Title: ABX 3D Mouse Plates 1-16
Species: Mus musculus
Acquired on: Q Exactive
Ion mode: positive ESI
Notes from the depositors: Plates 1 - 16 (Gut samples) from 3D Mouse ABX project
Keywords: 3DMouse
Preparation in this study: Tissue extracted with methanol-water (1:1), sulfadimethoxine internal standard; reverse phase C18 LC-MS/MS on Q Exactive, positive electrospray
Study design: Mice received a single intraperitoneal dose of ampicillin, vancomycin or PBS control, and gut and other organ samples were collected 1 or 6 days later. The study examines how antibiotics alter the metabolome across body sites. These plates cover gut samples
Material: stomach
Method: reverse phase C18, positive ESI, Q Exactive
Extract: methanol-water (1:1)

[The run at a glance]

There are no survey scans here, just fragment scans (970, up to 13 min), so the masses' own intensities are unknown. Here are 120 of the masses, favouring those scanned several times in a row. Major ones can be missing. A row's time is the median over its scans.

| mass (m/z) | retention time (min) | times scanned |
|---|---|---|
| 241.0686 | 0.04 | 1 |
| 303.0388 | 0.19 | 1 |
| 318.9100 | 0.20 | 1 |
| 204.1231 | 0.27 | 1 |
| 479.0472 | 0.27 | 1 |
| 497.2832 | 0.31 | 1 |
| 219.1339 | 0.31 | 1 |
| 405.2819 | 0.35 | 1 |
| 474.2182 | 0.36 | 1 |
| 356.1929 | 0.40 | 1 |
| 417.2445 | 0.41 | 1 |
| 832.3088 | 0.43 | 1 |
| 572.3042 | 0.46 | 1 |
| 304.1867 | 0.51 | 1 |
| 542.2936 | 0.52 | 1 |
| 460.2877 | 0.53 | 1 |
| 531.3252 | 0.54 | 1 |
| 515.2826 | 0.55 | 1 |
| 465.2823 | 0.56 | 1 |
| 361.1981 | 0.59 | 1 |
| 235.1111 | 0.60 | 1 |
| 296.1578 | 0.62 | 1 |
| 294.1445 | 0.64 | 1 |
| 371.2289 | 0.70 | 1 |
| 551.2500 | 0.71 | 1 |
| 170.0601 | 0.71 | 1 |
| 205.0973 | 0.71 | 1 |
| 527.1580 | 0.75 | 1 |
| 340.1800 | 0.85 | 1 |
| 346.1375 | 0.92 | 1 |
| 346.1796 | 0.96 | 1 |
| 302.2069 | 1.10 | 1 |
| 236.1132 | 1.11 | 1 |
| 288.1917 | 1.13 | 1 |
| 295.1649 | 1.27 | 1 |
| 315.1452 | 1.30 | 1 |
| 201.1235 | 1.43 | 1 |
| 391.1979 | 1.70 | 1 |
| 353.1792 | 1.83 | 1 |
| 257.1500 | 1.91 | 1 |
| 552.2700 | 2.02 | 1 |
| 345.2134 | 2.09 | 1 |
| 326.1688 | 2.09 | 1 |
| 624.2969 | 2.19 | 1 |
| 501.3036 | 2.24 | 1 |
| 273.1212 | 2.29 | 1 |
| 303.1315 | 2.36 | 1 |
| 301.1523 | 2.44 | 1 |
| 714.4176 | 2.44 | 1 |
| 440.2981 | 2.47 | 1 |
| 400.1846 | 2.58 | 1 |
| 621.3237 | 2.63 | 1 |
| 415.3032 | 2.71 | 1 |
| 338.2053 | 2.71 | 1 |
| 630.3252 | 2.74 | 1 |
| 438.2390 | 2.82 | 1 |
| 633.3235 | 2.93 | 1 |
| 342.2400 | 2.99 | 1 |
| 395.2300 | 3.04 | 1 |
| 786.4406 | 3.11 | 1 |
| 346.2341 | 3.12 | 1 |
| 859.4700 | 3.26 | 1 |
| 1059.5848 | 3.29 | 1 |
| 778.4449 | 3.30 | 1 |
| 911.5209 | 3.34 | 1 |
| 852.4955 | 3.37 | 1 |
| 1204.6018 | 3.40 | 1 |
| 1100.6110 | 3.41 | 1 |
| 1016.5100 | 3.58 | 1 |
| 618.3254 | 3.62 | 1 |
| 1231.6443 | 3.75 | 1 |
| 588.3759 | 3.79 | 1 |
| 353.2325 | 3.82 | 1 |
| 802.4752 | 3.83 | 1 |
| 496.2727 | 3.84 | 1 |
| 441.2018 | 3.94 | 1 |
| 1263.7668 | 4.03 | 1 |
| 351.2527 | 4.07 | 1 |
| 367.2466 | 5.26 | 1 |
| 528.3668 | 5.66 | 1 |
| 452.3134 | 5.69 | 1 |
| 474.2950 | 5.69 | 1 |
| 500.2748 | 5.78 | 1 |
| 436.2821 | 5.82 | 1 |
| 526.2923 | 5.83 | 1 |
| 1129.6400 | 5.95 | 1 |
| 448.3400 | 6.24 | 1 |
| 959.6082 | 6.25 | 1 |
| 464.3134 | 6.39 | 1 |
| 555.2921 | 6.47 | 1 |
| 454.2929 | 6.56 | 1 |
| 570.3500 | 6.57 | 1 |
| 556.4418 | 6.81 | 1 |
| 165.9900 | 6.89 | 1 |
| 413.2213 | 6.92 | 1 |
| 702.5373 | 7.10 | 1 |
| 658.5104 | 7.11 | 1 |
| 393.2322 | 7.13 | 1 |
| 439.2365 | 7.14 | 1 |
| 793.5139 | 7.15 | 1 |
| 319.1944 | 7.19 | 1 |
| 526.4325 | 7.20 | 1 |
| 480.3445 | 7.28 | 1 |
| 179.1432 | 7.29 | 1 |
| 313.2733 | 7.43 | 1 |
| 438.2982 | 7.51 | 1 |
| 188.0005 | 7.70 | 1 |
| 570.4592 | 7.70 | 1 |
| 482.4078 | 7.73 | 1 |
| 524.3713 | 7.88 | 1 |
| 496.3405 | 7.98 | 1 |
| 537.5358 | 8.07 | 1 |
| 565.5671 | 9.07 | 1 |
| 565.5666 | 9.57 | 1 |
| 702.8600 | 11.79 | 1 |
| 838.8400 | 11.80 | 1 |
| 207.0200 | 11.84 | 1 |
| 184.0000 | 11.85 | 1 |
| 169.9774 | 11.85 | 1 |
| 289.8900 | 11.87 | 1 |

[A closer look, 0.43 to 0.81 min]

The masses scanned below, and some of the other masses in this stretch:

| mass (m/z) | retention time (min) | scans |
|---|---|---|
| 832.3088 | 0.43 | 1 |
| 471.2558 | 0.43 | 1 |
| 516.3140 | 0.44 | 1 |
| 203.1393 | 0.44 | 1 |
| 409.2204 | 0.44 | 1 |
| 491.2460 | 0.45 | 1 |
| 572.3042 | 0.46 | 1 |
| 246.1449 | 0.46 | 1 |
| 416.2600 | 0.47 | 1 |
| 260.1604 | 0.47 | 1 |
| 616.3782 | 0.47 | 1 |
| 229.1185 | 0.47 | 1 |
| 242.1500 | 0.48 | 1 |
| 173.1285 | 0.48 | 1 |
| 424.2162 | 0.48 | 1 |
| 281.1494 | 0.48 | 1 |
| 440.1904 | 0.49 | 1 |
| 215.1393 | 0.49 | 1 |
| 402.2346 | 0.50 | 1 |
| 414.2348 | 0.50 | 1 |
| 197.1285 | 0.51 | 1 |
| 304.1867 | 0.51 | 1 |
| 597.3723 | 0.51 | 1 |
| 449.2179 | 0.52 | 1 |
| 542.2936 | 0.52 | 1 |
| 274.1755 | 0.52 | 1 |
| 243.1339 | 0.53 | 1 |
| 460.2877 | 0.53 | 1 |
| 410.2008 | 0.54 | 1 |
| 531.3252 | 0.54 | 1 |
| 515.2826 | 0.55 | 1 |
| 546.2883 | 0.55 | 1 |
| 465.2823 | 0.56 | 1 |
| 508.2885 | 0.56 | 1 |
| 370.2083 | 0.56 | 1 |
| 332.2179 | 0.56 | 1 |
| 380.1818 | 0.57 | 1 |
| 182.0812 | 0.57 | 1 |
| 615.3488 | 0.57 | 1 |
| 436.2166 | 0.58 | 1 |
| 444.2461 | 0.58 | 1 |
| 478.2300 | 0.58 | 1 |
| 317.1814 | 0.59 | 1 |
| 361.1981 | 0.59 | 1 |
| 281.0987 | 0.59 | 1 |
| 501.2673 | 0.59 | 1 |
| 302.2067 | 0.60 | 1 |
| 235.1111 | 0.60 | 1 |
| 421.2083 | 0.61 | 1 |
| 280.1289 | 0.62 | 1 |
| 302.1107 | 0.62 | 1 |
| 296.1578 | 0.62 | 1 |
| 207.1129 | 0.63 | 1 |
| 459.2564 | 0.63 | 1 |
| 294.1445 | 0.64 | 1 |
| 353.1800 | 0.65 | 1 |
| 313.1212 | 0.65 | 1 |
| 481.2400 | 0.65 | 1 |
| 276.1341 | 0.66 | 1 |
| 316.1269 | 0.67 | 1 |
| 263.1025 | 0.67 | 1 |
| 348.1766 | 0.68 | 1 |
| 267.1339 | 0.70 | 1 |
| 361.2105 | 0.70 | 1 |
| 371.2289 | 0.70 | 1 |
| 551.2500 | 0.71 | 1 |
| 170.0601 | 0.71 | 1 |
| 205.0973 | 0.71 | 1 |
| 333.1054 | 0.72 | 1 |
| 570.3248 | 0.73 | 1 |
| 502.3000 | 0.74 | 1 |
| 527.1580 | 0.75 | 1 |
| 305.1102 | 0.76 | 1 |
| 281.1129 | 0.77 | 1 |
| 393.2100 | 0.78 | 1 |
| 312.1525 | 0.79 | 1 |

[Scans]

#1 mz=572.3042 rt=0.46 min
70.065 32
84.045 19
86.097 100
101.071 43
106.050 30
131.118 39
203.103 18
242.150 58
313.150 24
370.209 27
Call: Likely formula C24H41N7O9 ([M+H]+, ion C24H42N7O9+). Confidence 0.92.
Peak assignments:
  370.209 C16H28N5O5+
  242.150 C11H20N3O3+
  203.103 C8H15N2O4+
  131.118 C6H15N2O+
  106.050 C3H8NO3+
  101.071 C4H9N2O+
  86.097 C5H12N+
  84.045 C4H6NO+
  70.065 C4H8N+
Candidates for C24H41N7O9 [M+H]+, with the chance of each:
  19% CC(C)CC(N)C(=O)NC(CCC(N)=O)C(=O)NC(CCC(N)=O)C(=O)N1CCCC1C(=O)NC(CO)C(=O)O (in silico)
  81% none of these

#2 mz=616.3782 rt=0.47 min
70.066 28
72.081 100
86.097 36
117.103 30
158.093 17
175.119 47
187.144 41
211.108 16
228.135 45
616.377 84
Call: Likely formula C26H49N9O8 ([M+H]+, ion C26H50N9O8+). Confidence 0.98.
Peak assignments:
  616.377 C26H50N9O8+ precursor
  228.135 C10H18N3O3+
  211.108 C10H15N2O3+
  187.144 C9H19N2O2+
  175.119 C6H15N4O2+
  158.093 C6H12N3O2+
  117.103 C5H13N2O+
  86.097 C5H12N+
  72.081 C4H10N+
  70.066 C4H8N+

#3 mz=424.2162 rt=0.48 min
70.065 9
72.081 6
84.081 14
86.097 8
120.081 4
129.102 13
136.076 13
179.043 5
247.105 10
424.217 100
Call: Ion formula probably C17H31N5NaO6+. Confidence 0.67.
Peak assignments:
  424.217 C17H31N5NaO6+ precursor
  247.105 C11H16N2NaO3+ (C6H15N3O3 lost)
  179.043 C6H8N2NaO3+
  136.076 C8H10NO+
  129.102 C6H13N2O+
  120.081 C8H10N+
  86.097 C5H12N+
  84.081 C5H10N+
  72.081 C4H10N+
  70.065 C4H8N+

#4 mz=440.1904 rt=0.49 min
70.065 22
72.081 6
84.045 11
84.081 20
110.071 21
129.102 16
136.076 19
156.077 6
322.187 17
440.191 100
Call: Fragments with one fitting formula: 156.077 C6H10N3O2+, 136.076 C8H10NO+, 129.102 C6H13N2O+, 110.071 C5H8N3+, 84.081 C5H10N+, 84.045 C4H6NO+, 72.081 C4H10N+, 70.065 C4H8N+.

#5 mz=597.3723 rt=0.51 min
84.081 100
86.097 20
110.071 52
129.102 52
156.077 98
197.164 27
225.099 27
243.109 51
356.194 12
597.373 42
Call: Likely formula C27H48N8O7 ([M+H]+, ion C27H49N8O7+). Confidence 0.99.
Peak assignments:
  597.373 C27H49N8O7+ precursor
  356.194 C15H26N5O5+
  243.109 C9H15N4O4+
  225.099 C9H13N4O3+
  156.077 C6H10N3O2+
  129.102 C6H13N2O+
  110.071 C5H8N3+
  86.097 C5H12N+
  84.081 C5H10N+

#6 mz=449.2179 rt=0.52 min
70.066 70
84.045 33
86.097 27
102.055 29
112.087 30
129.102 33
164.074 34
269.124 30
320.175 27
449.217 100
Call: Losses from the precursor: C5H7NO3 to 320.175. Fragments with one fitting formula: 129.102 C6H13N2O+, 112.087 C5H10N3+, 102.055 C4H8NO2+, 86.097 C5H12N+, 84.045 C4H6NO+, 70.066 C4H8N+.

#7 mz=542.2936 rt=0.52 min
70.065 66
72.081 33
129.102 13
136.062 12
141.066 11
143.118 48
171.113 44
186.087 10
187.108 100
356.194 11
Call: Likely formula C23H39N7O8 ([M+H]+, ion C23H40N7O8+). Confidence 0.90.
Peak assignments:
  356.194 C15H26N5O5+ (C8H14N2O3 lost)
  187.108 C8H15N2O3+
  186.087 C7H12N3O3+
  171.113 C8H15N2O2+
  143.118 C7H15N2O+
  141.066 C6H9N2O2+
  136.062 C5H6N5+
  129.102 C6H13N2O+
  72.081 C4H10N+
  70.065 C4H8N+

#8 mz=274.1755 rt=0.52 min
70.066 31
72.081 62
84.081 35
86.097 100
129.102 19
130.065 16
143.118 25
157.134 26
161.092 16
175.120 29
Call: Ion formula probably C12H24N3O4+. Confidence 0.71.
Peak assignments:
  161.092 C6H13N2O3+ (C6H11NO lost)
  157.134 C8H17N2O+ (C4H7NO3 lost)
  143.118 C7H15N2O+ (C5H9NO3 lost)
  130.065 C9H8N+
  129.102 C6H13N2O+ (C6H11NO3 lost)
  86.097 C5H12N+ (C7H12N2O4 lost)
  84.081 C5H10N+ (C7H14N2O4 lost)
  72.081 C4H10N+
  70.066 C4H8N+

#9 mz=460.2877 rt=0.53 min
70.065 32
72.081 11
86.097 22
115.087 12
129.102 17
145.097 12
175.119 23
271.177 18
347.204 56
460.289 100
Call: Likely formula C19H37N7O6 ([M+H]+, ion C19H38N7O6+). Confidence 0.95.
Peak assignments:
  460.289 C19H38N7O6+ precursor
  347.204 C13H27N6O5+ (C6H11NO lost)
  271.177 C12H23N4O3+ (C7H15N3O3 lost)
  175.119 C6H15N4O2+
  145.097 C6H13N2O2+
  129.102 C6H13N2O+
  115.087 C5H11N2O+
  86.097 C5H12N+
  72.081 C4H10N+
  70.065 C4H8N+
Candidates for C19H37N7O6 [M+H]+, with the chance of each:
  8% CCC(C)C(NC(=O)C(CCCNC(=N)N)NC(=O)C(NC(=O)C(C)N)C(C)O)C(=O)O (in silico)
  7% CC(C)CC(NC(=O)C(CCCNC(=N)N)NC(=O)C(NC(=O)C(C)N)C(C)O)C(=O)O (in silico)
  85% none of these

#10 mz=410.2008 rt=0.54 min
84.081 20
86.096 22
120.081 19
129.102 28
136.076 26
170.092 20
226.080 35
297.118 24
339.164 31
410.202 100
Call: Likely formula C16H29N5O6 ([M+Na]+, ion C16H29N5NaO6+). This scan alone may not settle the call. Confidence 0.88.
Peak assignments:
  410.202 C16H29N5NaO6+ precursor
  339.164 C13H24N4NaO5+ (C3H5NO lost)
  297.118 C10H18N4NaO5+ (C6H11NO lost)
  226.080 C7H13N3NaO4+ (C9H16N2O2 lost)
  170.092 C7H12N3O2+
  136.076 C8H10NO+
  129.102 C6H13N2O+
  120.081 C8H10N+
  86.096 C5H12N+
  84.081 C5H10N+

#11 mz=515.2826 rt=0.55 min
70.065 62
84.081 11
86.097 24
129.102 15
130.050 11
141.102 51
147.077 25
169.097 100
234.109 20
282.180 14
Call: Likely formula C22H38N6O8 ([M+H]+, ion C22H39N6O8+). Confidence 0.99. Class: Polypeptides.
Peak assignments:
  234.109 C8H16N3O5+
  169.097 C8H13N2O2+
  147.077 C5H11N2O3+
  141.102 C7H13N2O+
  130.050 C5H8NO3+
  129.102 C6H13N2O+
  86.097 C5H12N+
  84.081 C5H10N+
  70.065 C4H8N+
Candidates for C22H38N6O8 [M+H]+, with the chance of each:
  15% CC(C)CC(NC(=O)C(C)NC(=O)C1CCCN1)C(=O)NC(CO)C(=O)NC(CCC(N)=O)C(=O)O (in silico)
  85% none of these

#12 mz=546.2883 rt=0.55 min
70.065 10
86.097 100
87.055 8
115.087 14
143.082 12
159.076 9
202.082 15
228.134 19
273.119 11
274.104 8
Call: Composition C22H40N7O9+; not identified further. Confidence 0.99.
Peak assignments:
  228.134 C10H18N3O3+
  202.082 C7H12N3O4+
  159.076 C6H11N2O3+
  143.082 C6H11N2O2+
  115.087 C5H11N2O+
  87.055 C3H7N2O+
  86.097 C5H12N+
  70.065 C4H8N+

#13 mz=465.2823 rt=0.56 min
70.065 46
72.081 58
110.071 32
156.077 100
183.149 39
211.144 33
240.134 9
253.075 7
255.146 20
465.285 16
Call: Likely formula C22H36N6O5 ([M+H]+, ion C22H37N6O5+). Confidence 0.98.
Peak assignments:
  465.285 C22H37N6O5+ precursor
  255.146 C11H19N4O3+
  240.134 C11H18N3O3+
  211.144 C11H19N2O2+
  183.149 C10H19N2O+
  156.077 C6H10N3O2+
  110.071 C5H8N3+
  72.081 C4H10N+
  70.065 C4H8N+
Candidates for C22H36N6O5 [M+H]+, with the chance of each:
  18% CCC(C)C(NC(=O)C1CCCN1)C(=O)NC(C(=O)NC(Cc1cnc[nH]1)C(=O)O)C(C)C (in silico)
  5% CC(C)CC(NC(=O)C1CCCN1)C(=O)NC(C(=O)NC(Cc1cnc[nH]1)C(=O)O)C(C)C (in silico)
  77% none of these

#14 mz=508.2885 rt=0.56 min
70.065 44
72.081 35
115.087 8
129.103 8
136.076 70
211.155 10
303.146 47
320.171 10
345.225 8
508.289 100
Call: Likely formula C23H37N7O6 ([M+H]+, ion C23H38N7O6+). This scan alone may not settle the call. Confidence 0.79.
Peak assignments:
  508.289 C23H38N7O6+ precursor
  345.225 C14H29N6O4+ (C9H9NO2 lost)
  320.171 C15H22N5O3+ (C8H16N2O3 lost)
  303.146 C15H19N4O3+
  211.155 C10H19N4O+
  136.076 C8H10NO+
  129.103 C6H13N2O+
  115.087 C5H11N2O+
  72.081 C4H10N+
  70.065 C4H8N+
Candidates for C23H37N7O6 [M+H]+, with the chance of each:
  20% CC(C)CC(NC(=O)C(C)N)C(=O)N1CCCC1C(=O)NC(Cc1c[nH]cn1)C(=O)NC(C)C(=O)O
  6% CCC(C)C(NC(=O)C(C)N)C(=O)N1CCCC1C(=O)NC(Cc1cnc[nH]1)C(=O)NC(C)C(=O)O (in silico)
  74% none of these

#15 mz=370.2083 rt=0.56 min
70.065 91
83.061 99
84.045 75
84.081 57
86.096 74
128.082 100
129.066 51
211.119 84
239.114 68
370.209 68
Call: Ion formula probably C16H28N5O5+. Confidence 0.89.
Peak assignments:
  370.209 C16H28N5O5+ precursor
  239.114 C10H15N4O3+ (C6H13NO2 lost)
  211.119 C9H15N4O2+ (C7H13NO3 lost)
  129.066 C5H9N2O2+
  128.082 C5H10N3O+
  86.096 C5H12N+
  84.081 C5H10N+
  84.045 C4H6NO+
  83.061 C4H7N2+
  70.065 C4H8N+

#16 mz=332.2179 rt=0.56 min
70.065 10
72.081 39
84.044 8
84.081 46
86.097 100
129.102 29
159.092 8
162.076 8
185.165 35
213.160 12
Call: Likely formula C15H29N3O5 ([M+H]+, ion C15H30N3O5+). Confidence 0.94.
Peak assignments:
  213.160 C11H21N2O2+ (C4H9NO3 lost)
  185.165 C10H21N2O+ (C5H9NO4 lost)
  162.076 C6H12NO4+ (C9H18N2O lost)
  159.092 C10H11N2+
  129.102 C6H13N2O+
  86.097 C5H12N+
  84.081 C5H10N+
  84.044 C4H6NO+
  72.081 C4H10N+
  70.065 C4H8N+
Candidates for C15H29N3O5 [M+H]+, with the chance of each:
  8% Leu-Val-Thr, CC(C)CC(N)C(=O)NC(C(=O)NC(C(=O)O)C(C)O)C(C)C
  3% Ile-Val-Thr, CCC(C)C(N)C(=O)NC(C(=O)NC(C(=O)O)C(C)O)C(C)C
  89% none of these

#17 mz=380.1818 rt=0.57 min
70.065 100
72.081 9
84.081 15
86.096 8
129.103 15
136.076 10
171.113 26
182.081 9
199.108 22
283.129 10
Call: Likely Pro-Thr-Tyr, CC(O)C(NC(=O)C1CCCN1)C(=O)NC(Cc1ccc(O)cc1)C(=O)O or a close isomer (C18H25N3O6, [M+H]+). Confidence 0.76.
Peak assignments:
  283.129 C13H19N2O5+ (C5H7NO lost)
  199.108 C9H15N2O3+ (C9H11NO3 lost)
  182.081 C9H12NO3+ (C9H14N2O3 lost)
  171.113 C8H15N2O2+
  136.076 C8H10NO+
  129.103 C6H13N2O+
  86.096 C5H12N+
  84.081 C5H10N+
  72.081 C4H10N+
  70.065 C4H8N+

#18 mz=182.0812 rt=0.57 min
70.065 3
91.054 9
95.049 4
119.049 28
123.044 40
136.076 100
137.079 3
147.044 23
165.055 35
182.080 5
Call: C9H11NO3, seen as [M+H]+. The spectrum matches Tyrosine, NC(Cc1ccc(O)cc1)C(=O)O (MSI level 2).
Peak assignments:
  182.080 C9H12NO3+ precursor
  165.055 C9H9O3+ (NH3 lost)
  147.044 C9H7O2+ (H2O + NH3 lost)
  136.076 C8H10NO+ (CH2O2 lost)
  123.044 C7H7O2+ (C2H5NO lost)
  119.049 C8H7O+ (CH5NO2 lost)
  95.049 C6H7O+ (C3H5NO2 lost)
  91.054 C7H7+ (C2H5NO3 lost)

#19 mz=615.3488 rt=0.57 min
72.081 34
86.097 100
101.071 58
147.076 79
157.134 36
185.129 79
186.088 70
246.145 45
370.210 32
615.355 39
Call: Fragments with one fitting formula: 157.134 C8H17N2O+, 147.076 C5H11N2O3+, 101.071 C4H9N2O+, 86.097 C5H12N+, 72.081 C4H10N+.

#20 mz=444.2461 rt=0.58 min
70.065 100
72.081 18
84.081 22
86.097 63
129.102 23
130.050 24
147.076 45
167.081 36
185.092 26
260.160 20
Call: Likely formula C19H33N5O7 ([M+H]+, ion C19H34N5O7+). Confidence 0.99.
Peak assignments:
  260.160 C11H22N3O4+ (C8H12N2O3 lost)
  185.092 C8H13N2O3+
  167.081 C8H11N2O2+
  147.076 C5H11N2O3+
  130.050 C5H8NO3+
  129.102 C6H13N2O+
  86.097 C5H12N+
  84.081 C5H10N+
  72.081 C4H10N+
  70.065 C4H8N+
Candidates for C19H33N5O7 [M+H]+, with the chance of each:
  7% CC(C)CC(NC(=O)C(CO)NC(=O)C1CCCN1)C(=O)NC(CCC(N)=O)C(=O)O (in silico)
  4% CCC(C)C(NC(=O)C(CO)NC(=O)C1CCCN1)C(=O)NC(CCC(N)=O)C(=O)O (in silico)
  89% none of these

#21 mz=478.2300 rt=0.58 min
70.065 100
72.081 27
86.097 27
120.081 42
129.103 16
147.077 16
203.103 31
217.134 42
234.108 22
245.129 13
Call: Likely formula C22H31N5O7 ([M+H]+, ion C22H32N5O7+). Confidence 0.98.
Peak assignments:
  245.129 C14H17N2O2+
  234.108 C8H16N3O5+
  217.134 C13H17N2O+
  203.103 C8H15N2O4+
  147.077 C5H11N2O3+
  129.103 C6H13N2O+
  120.081 C8H10N+
  86.097 C5H12N+
  72.081 C4H10N+
  70.065 C4H8N+
Candidates for C22H31N5O7 [M+H]+, with the chance of each:
  22% NC(=O)CCC(NC(=O)C(CO)NC(=O)C(Cc1ccccc1)NC(=O)C1CCCN1)C(=O)O (in silico)
  78% none of these

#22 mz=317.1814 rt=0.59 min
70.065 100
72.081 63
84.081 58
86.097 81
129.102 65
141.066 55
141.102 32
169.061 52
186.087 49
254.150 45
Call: Likely formula C13H24N4O5 ([M+H]+, ion C13H25N4O5+). Confidence 0.94.
Peak assignments:
  254.150 C12H20N3O3+ (CH5NO2 lost)
  186.087 C7H12N3O3+ (C6H13NO2 lost)
  169.061 C7H9N2O3+ (C6H16N2O2 lost)
  141.102 C7H13N2O+ (C6H12N2O4 lost)
  141.066 C6H9N2O2+ (C7H16N2O3 lost)
  129.102 C6H13N2O+ (C7H12N2O4 lost)
  86.097 C5H12N+
  84.081 C5H10N+
  72.081 C4H10N+
  70.065 C4H8N+

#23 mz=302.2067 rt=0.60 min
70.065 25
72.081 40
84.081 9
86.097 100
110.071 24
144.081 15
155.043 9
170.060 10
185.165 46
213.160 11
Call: Likely formula C14H27N3O4 ([M+H]+, ion C14H28N3O4+). Confidence 0.98.
Peak assignments:
  213.160 C11H21N2O2+ (C3H7NO2 lost)
  185.165 C10H21N2O+ (C4H7NO3 lost)
  144.081 C10H10N+
  110.071 C5H8N3+ (C9H20O4 lost)
  86.097 C5H12N+
  84.081 C5H10N+
  72.081 C4H10N+
  70.065 C4H8N+
Candidates for C14H27N3O4 [M+H]+, with the chance of each:
  7% Ile-Val-Ala, CCC(C)C(N)C(=O)NC(C(=O)NC(C)C(=O)O)C(C)C
  6% Leu-Val-Ala, CC(C)CC(N)C(=O)NC(C(=O)NC(C)C(=O)O)C(C)C
  87% none of these

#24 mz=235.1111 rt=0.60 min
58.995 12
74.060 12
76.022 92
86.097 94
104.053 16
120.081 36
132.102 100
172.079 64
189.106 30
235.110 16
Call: Likely formula C9H18N2O3S ([M+H]+, ion C9H19N2O3S+). Confidence 0.98.
Peak assignments:
  235.110 C9H19N2O3S+ precursor
  189.106 C8H17N2OS+ (CH2O2 lost)
  172.079 C8H14NOS+ (CH5NO2 lost)
  132.102 C6H14NO2+ (C3H5NOS lost)
  120.081 C8H10N+
  104.053 C4H10NS+ (C5H9NO3 lost)
  86.097 C5H12N+ (C4H7NO3S lost)
  76.022 C2H6NS+ (C7H13NO3 lost)
  74.060 C3H8NO+ (C6H11NO2S lost)
  58.995 C2H3S+ (C7H16N2O3 lost)
Candidates for C9H18N2O3S [M+H]+, with the chance of each:
  50% Cys-Leu, CC(C)CC(NC(=O)C(N)CS)C(=O)O
  3% Cysteinyl-Isoleucine, CCC(C)C(NC(=O)C(N)CS)C(=O)O
  47% none of these

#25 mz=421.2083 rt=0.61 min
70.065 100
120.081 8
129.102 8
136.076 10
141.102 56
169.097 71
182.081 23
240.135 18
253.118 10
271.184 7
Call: Likely formula C20H28N4O6 ([M+H]+, ion C20H29N4O6+). Confidence 1.00.
Peak assignments:
  253.118 C12H17N2O4+ (C8H12N2O2 lost)
  240.135 C11H18N3O3+ (C9H11NO3 lost)
  182.081 C9H12NO3+
  169.097 C8H13N2O2+
  141.102 C7H13N2O+
  136.076 C8H10NO+
  129.102 C6H13N2O+
  120.081 C8H10N+
  70.065 C4H8N+
Candidates for C20H28N4O6 [M+H]+, with the chance of each:
  22% CC(NC(=O)C(C)NC(=O)C1CCCN1)C(=O)NC(Cc1ccc(O)cc1)C(=O)O (in silico)
  78% none of these

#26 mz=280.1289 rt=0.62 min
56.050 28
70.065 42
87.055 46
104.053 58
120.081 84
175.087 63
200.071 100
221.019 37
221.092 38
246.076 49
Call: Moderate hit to asparaginyl-phenylalanine, NC(=O)CC(N)C(=O)NC(Cc1ccccc1)C(=O)O; C13H17N3O4 as [M+H]+. The formula is firmer than the structure.
Peak assignments:
  221.092 C11H13N2O3+ (C2H5NO lost)
  200.071 C12H10NO2+
  175.087 C10H11N2O+ (C3H7NO3 lost)
  120.081 C8H10N+ (C5H8N2O4 lost)
  87.055 C3H7N2O+ (C10H11NO3 lost)
  70.065 C4H8N+

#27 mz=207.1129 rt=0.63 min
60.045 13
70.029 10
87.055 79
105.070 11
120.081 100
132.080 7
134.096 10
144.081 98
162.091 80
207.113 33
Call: Likely formula C11H14N2O2 ([M+H]+, ion C11H15N2O2+). Confidence 0.90.
Peak assignments:
  207.113 C11H15N2O2+ precursor
  162.091 C10H12NO+ (CH3NO lost)
  144.081 C10H10N+ (CH5NO2 lost)
  134.096 C9H12N+ (C2H3NO2 lost)
  132.080 C9H10N+ (C2H5NO2 lost)
  120.081 C8H10N+ (C3H5NO2 lost)
  105.070 C8H9+ (C3H6N2O2 lost)
  87.055 C3H7N2O+ (C8H8O lost)
  70.029 C3H4NO+ (C8H11NO lost)
  60.045 C2H6NO+ (C9H9NO lost)
Candidates for C11H14N2O2 [M+H]+, with the chance of each:
  14% NC(=O)C1COC(c2ccccc2)CN1 (in silico)
  86% none of these

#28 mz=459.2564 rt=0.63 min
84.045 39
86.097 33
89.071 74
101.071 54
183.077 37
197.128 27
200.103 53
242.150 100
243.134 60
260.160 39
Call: Likely formula C19H34N6O7 ([M+H]+, ion C19H35N6O7+). Confidence 0.99. Class: Polypeptides.
Peak assignments:
  260.160 C11H22N3O4+ (C8H13N3O3 lost)
  243.134 C11H19N2O4+
  242.150 C11H20N3O3+
  200.103 C8H14N3O3+
  197.128 C10H17N2O2+
  183.077 C8H11N2O3+
  101.071 C4H9N2O+
  89.071 C3H9N2O+
  86.097 C5H12N+
  84.045 C4H6NO+
Candidates for C19H34N6O7 [M+H]+, with the chance of each:
  15% CC(C)CC(NC(=O)C(CCC(N)=O)NC(=O)C(CCC(N)=O)NC(=O)C(C)N)C(=O)O (in silico)
  5% CCC(C)C(NC(=O)C(CCC(N)=O)NC(=O)C(CCC(N)=O)NC(=O)C(C)N)C(=O)O (in silico)
  80% none of these

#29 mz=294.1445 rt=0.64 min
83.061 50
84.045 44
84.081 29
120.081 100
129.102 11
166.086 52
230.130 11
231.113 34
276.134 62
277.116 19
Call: [M+H]+ of C14H19N3O4; a weak lead is Gln-Phe, NC(=O)CCC(N)C(=O)NC(Cc1ccccc1)C(=O)O or something close to it. Confidence 0.68.
Peak assignments:
  276.134 C14H18N3O3+ (H2O lost)
  231.113 C13H15N2O2+ (CH5NO2 lost)
  230.130 C13H16N3O+ (CH2O2 + H2O lost)
  166.086 C9H12NO2+ (C5H8N2O2 lost)
  129.102 C6H13N2O+ (C8H7NO3 lost)
  120.081 C8H10N+ (C6H10N2O4 lost)
  84.081 C5H10N+
  84.045 C4H6NO+
  83.061 C4H7N2+

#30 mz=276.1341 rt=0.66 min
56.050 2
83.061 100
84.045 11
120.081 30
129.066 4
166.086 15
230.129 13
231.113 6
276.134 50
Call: Comes out with scan 29, and together they fit one molecule, C14H19N3O4, as [M+H]+ there and [M+H-H2O]+ here. So this ion is probably C14H18N3O3+.
Peak assignments:
  276.134 C14H18N3O3+ precursor
  231.113 C13H15N2O2+ (CH3NO lost)
  230.129 C13H16N3O+ (CH2O2 lost)
  166.086 C9H12NO2+ (C5H6N2O lost)
  120.081 C8H10N+ (C6H8N2O3 lost)
  84.045 C4H6NO+ (C10H12N2O2 lost)
  83.061 C4H7N2+ (C10H11NO3 lost)

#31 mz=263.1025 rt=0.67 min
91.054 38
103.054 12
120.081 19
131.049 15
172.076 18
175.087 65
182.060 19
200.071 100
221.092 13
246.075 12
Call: Comes out with scan 26, and the two masses fit one molecule, C13H17N3O4, as [M+H]+ there and [M+H-NH3]+ here. So this ion is probably C13H15N2O4+.
Peak assignments:
  246.075 C13H12NO4+ (NH3 lost)
  221.092 C11H13N2O3+ (C2H2O lost)
  200.071 C12H10NO2+ (CH5NO2 lost)
  182.060 C12H8NO+
  175.087 C10H11N2O+ (C3H4O3 lost)
  172.076 C11H10NO+ (C2H5NO3 lost)
  131.049 C9H7O+ (C4H8N2O3 lost)
  120.081 C8H10N+ (C5H5NO4 lost)
  103.054 C8H7+ (C5H8N2O4 lost)
  91.054 C7H7+ (C6H8N2O4 lost)

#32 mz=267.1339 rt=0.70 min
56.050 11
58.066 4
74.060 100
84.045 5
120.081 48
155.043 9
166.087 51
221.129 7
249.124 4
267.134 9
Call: Putatively H-Thr-Phe-OH (C13H18N2O4, [M+H]+): CC(O)C(N)C(=O)NC(Cc1ccccc1)C(=O)O.
Peak assignments:
  267.134 C13H19N2O4+ precursor
  249.124 C13H17N2O3+ (H2O lost)
  221.129 C12H17N2O2+ (CH2O2 lost)
  166.087 C9H12NO2+ (C4H7NO2 lost)
  120.081 C8H10N+ phenylalanine immonium
  84.045 C4H6NO+ (C9H13NO3 lost)
  74.060 C3H8NO+ (C10H11NO3 lost)
  58.066 C3H8N+
  56.050 C3H6N+

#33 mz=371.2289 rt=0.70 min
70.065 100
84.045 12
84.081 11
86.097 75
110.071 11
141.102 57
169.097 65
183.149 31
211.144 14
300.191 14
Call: Likely formula C17H30N4O5 ([M+H]+, ion C17H31N4O5+). Confidence 0.99.
Peak assignments:
  300.191 C14H26N3O4+ (C3H5NO lost)
  211.144 C11H19N2O2+ (C6H12N2O3 lost)
  183.149 C10H19N2O+ (C7H12N2O4 lost)
  169.097 C8H13N2O2+
  141.102 C7H13N2O+
  110.071 C5H8N3+
  86.097 C5H12N+
  84.081 C5H10N+
  84.045 C4H6NO+
  70.065 C4H8N+
Candidates for C17H30N4O5 [M+H]+, with the chance of each:
  19% CCC(C)C(NC(=O)C1CCCN1C(=O)C(C)N)C(=O)NC(C)C(=O)O (in silico)
  81% none of these

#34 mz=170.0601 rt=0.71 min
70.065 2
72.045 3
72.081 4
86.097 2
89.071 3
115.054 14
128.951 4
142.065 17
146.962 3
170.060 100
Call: Composition C11H8NO+; not identified further. Confidence 0.99.
Peak assignments:
  170.060 C11H8NO+ precursor
  142.065 C10H8N+ (CO lost)
  115.054 C9H7+ (C2HNO lost)

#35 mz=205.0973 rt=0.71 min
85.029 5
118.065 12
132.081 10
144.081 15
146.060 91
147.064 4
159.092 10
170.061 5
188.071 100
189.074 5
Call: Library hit: Tryptophan; C11H12N2O2; [M+H]+; c1[nH]c2ccccc2c1CC(N)C(=O)O. Ambiguous: O=C(O)CNCc1c[nH]c2ccccc12 fits too.
Peak assignments:
  188.071 C11H10NO2+ (NH3 lost)
  170.061 C11H8NO+ (H2O + NH3 lost)
  159.092 C10H11N2+ (CH2O2 lost)
  146.060 C9H8NO+ (C2H5NO lost)
  144.081 C10H10N+ (CH3NO2 lost)
  132.081 C9H10N+ (C2H3NO2 lost)
  118.065 C8H8N+ (C3H5NO2 lost)

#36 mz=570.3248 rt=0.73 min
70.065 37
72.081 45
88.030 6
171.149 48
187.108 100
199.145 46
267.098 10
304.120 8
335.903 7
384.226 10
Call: Likely formula C25H43N7O8 ([M+H]+, ion C25H44N7O8+). Confidence 0.97.
Peak assignments:
  267.098 C12H15N2O5+
  199.145 C10H19N2O2+
  187.108 C8H15N2O3+
  171.149 C9H19N2O+
  72.081 C4H10N+
  70.065 C4H8N+
Candidates for C25H43N7O8 [M+H]+, with the chance of each:
  20% CC(NC(=O)C1CCCN1C(=O)C(CC(N)=O)NC(=O)C(C)NC(=O)C(NC(=O)C(N)C(C)C)C(C)C)C(=O)O (in silico)
  80% none of these

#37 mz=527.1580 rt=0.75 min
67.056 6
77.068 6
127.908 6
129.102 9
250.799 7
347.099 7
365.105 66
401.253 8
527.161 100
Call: Losses from the precursor: C6H10O5 to 365.105. Candidate ion formulas, none certain: C26H28N2O8P+, score 0.17.

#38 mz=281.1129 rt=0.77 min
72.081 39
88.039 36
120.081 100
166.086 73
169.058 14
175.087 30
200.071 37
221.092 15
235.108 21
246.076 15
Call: Level 2: Asp-Phe | C13H16N2O5 | [M+H]+ | NC(CC(=O)O)C(O)=NC(Cc1ccccc1)C(=O)O Isomers are not excluded.
Peak assignments:
  246.076 C13H12NO4+ (H2O + NH3 lost)
  235.108 C12H15N2O3+ (CH2O2 lost)
  221.092 C11H13N2O3+ (C2H4O2 lost)
  200.071 C12H10NO2+
  175.087 C10H11N2O+ (C3H6O4 lost)
  166.086 C9H12NO2+ (C4H5NO3 lost)
  120.081 C8H10N+ phenylalanine immonium
  88.039 C3H6NO2+ (C10H11NO3 lost)

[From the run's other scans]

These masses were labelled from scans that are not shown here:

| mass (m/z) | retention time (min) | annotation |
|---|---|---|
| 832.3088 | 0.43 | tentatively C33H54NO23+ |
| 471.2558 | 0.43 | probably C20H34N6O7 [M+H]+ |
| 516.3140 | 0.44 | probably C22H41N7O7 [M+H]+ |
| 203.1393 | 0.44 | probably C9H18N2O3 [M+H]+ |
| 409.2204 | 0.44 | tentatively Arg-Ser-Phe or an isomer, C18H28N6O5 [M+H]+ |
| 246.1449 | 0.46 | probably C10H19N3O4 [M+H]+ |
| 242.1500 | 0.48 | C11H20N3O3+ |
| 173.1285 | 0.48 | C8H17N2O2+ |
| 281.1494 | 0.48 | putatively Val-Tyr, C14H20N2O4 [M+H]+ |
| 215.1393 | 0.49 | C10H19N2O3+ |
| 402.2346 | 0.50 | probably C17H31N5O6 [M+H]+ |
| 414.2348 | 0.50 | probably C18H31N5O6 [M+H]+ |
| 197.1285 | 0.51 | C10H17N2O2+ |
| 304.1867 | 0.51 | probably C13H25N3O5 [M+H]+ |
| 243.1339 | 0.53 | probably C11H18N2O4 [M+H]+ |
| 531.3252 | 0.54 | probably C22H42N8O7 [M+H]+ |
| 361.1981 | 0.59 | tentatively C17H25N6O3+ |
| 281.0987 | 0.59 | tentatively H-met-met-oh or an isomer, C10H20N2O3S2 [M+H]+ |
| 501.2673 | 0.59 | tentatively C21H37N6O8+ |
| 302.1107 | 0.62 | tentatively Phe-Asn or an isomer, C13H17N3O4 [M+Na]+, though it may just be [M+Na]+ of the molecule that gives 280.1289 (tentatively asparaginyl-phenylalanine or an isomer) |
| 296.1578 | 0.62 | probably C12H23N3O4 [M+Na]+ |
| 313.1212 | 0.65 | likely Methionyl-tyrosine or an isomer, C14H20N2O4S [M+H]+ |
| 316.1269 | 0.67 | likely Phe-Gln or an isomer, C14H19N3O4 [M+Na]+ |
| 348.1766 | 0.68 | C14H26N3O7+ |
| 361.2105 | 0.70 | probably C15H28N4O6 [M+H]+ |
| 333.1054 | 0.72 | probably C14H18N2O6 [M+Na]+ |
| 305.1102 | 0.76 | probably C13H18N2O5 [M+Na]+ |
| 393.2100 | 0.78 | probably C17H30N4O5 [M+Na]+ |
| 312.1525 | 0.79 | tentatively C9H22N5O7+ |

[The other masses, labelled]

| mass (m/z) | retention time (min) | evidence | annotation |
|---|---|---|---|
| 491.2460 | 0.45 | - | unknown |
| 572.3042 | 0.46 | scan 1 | probably C24H41N7O9 [M+H]+ |
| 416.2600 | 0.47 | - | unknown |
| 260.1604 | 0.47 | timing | probably [M+NH4]+ of the molecule that gives 243.1339 (C11H18N2O4) |
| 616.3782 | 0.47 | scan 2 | probably C26H49N9O8 [M+H]+ |
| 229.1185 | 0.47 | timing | probably [M+H-NH3]+ of the molecule that gives 246.1449 (C10H19N3O4) |
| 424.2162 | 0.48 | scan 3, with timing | probably [M+Na]+ of the molecule that gives 402.2346 (C17H31N5O6) |
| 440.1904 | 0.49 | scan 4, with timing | probably [M+K]+ of the molecule that gives 402.2346 (C17H31N5O6) |
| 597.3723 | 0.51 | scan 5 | probably C27H48N8O7 [M+H]+ |
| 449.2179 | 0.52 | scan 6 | unknown |
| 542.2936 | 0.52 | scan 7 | probably C23H39N7O8 [M+H]+ |
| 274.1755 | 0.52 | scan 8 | tentatively C12H24N3O4+ |
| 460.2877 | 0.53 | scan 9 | probably C19H37N7O6 [M+H]+ |
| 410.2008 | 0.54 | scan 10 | probably C16H29N5O6 [M+Na]+ |
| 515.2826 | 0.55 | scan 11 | probably C22H38N6O8 [M+H]+ |
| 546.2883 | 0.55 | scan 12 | C22H40N7O9+ |
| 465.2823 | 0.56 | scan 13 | probably C22H36N6O5 [M+H]+ |
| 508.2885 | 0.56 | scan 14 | probably C23H37N7O6 [M+H]+ |
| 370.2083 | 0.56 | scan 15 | tentatively C16H28N5O5+ |
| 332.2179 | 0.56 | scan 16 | probably C15H29N3O5 [M+H]+ |
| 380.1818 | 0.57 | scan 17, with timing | likely Pro-Thr-Tyr or an isomer, C18H25N3O6 [M+H]+, though it may just be [2M+NH4]+ of the molecule that gives 182.0812 (putatively Tyrosine) |
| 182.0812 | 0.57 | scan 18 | putatively Tyrosine, C9H11NO3 [M+H]+ |
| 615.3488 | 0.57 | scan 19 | unknown |
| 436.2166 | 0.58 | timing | probably [M+Na]+ of the molecule that gives 414.2348 (C18H31N5O6) |
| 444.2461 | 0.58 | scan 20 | probably C19H33N5O7 [M+H]+ |
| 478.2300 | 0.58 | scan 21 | probably C22H31N5O7 [M+H]+ |
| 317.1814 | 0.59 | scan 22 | probably C13H24N4O5 [M+H]+ |
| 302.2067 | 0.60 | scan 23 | probably C14H27N3O4 [M+H]+ |
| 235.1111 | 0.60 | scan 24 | probably C9H18N2O3S [M+H]+ |
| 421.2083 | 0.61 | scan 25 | probably C20H28N4O6 [M+H]+ |
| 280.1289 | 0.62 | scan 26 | tentatively asparaginyl-phenylalanine or an isomer, C13H17N3O4 [M+H]+ |
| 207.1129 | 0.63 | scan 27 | probably C11H14N2O2 [M+H]+ |
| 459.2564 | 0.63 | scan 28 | probably C19H34N6O7 [M+H]+ |
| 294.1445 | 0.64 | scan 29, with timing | tentatively Gln-Phe or an isomer, C14H19N3O4 [M+H]+, though it may just be [M+H]+ of the molecule that gives 316.1269 (likely Phe-Gln or an isomer) |
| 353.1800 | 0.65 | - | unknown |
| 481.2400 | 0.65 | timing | probably [M+Na]+ of the molecule that gives 459.2564 (C19H34N6O7) |
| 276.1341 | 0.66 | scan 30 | C14H18N3O3+ |
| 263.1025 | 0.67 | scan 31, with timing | probably [M+H-NH3]+ of the molecule that gives 280.1289 (tentatively asparaginyl-phenylalanine or an isomer) |
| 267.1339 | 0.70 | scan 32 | putatively H-Thr-Phe-OH, C13H18N2O4 [M+H]+ |
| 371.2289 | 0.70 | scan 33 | probably C17H30N4O5 [M+H]+ |
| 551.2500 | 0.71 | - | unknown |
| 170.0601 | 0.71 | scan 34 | C11H8NO+ |
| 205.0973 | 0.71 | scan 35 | putatively Tryptophan or an isomer, C11H12N2O2 [M+H]+ |
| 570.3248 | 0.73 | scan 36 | probably C25H43N7O8 [M+H]+ |
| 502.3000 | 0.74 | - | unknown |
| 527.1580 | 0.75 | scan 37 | unknown |
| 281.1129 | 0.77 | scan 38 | putatively Asp-Phe, C13H16N2O5 [M+H]+ |

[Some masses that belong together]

- At 0.46 min, 2 masses probably come from one molecule, C10H19N3O4: 246.1449 [M+H]+ and 229.1185 [M+H-NH3]+.
- At 0.50 min, 3 masses probably come from one molecule, C17H31N5O6: 402.2346 [M+H]+, 424.2162 [M+Na]+ and 440.1904 [M+K]+.
- At 0.50 min, 2 masses probably come from one molecule, C18H31N5O6: 414.2348 [M+H]+ and 436.2166 [M+Na]+.
- At 0.53 min, 2 masses probably come from one molecule, C11H18N2O4: 243.1339 [M+H]+ and 260.1604 [M+NH4]+.
- At 0.62 min, 2 masses probably come from one molecule, tentatively asparaginyl-phenylalanine or an isomer (C13H17N3O4): 280.1289 [M+H]+ and 263.1025 [M+H-NH3]+.
- At 0.63 min, 2 masses probably come from one molecule, C19H34N6O7: 459.2564 [M+H]+ and 481.2400 [M+Na]+.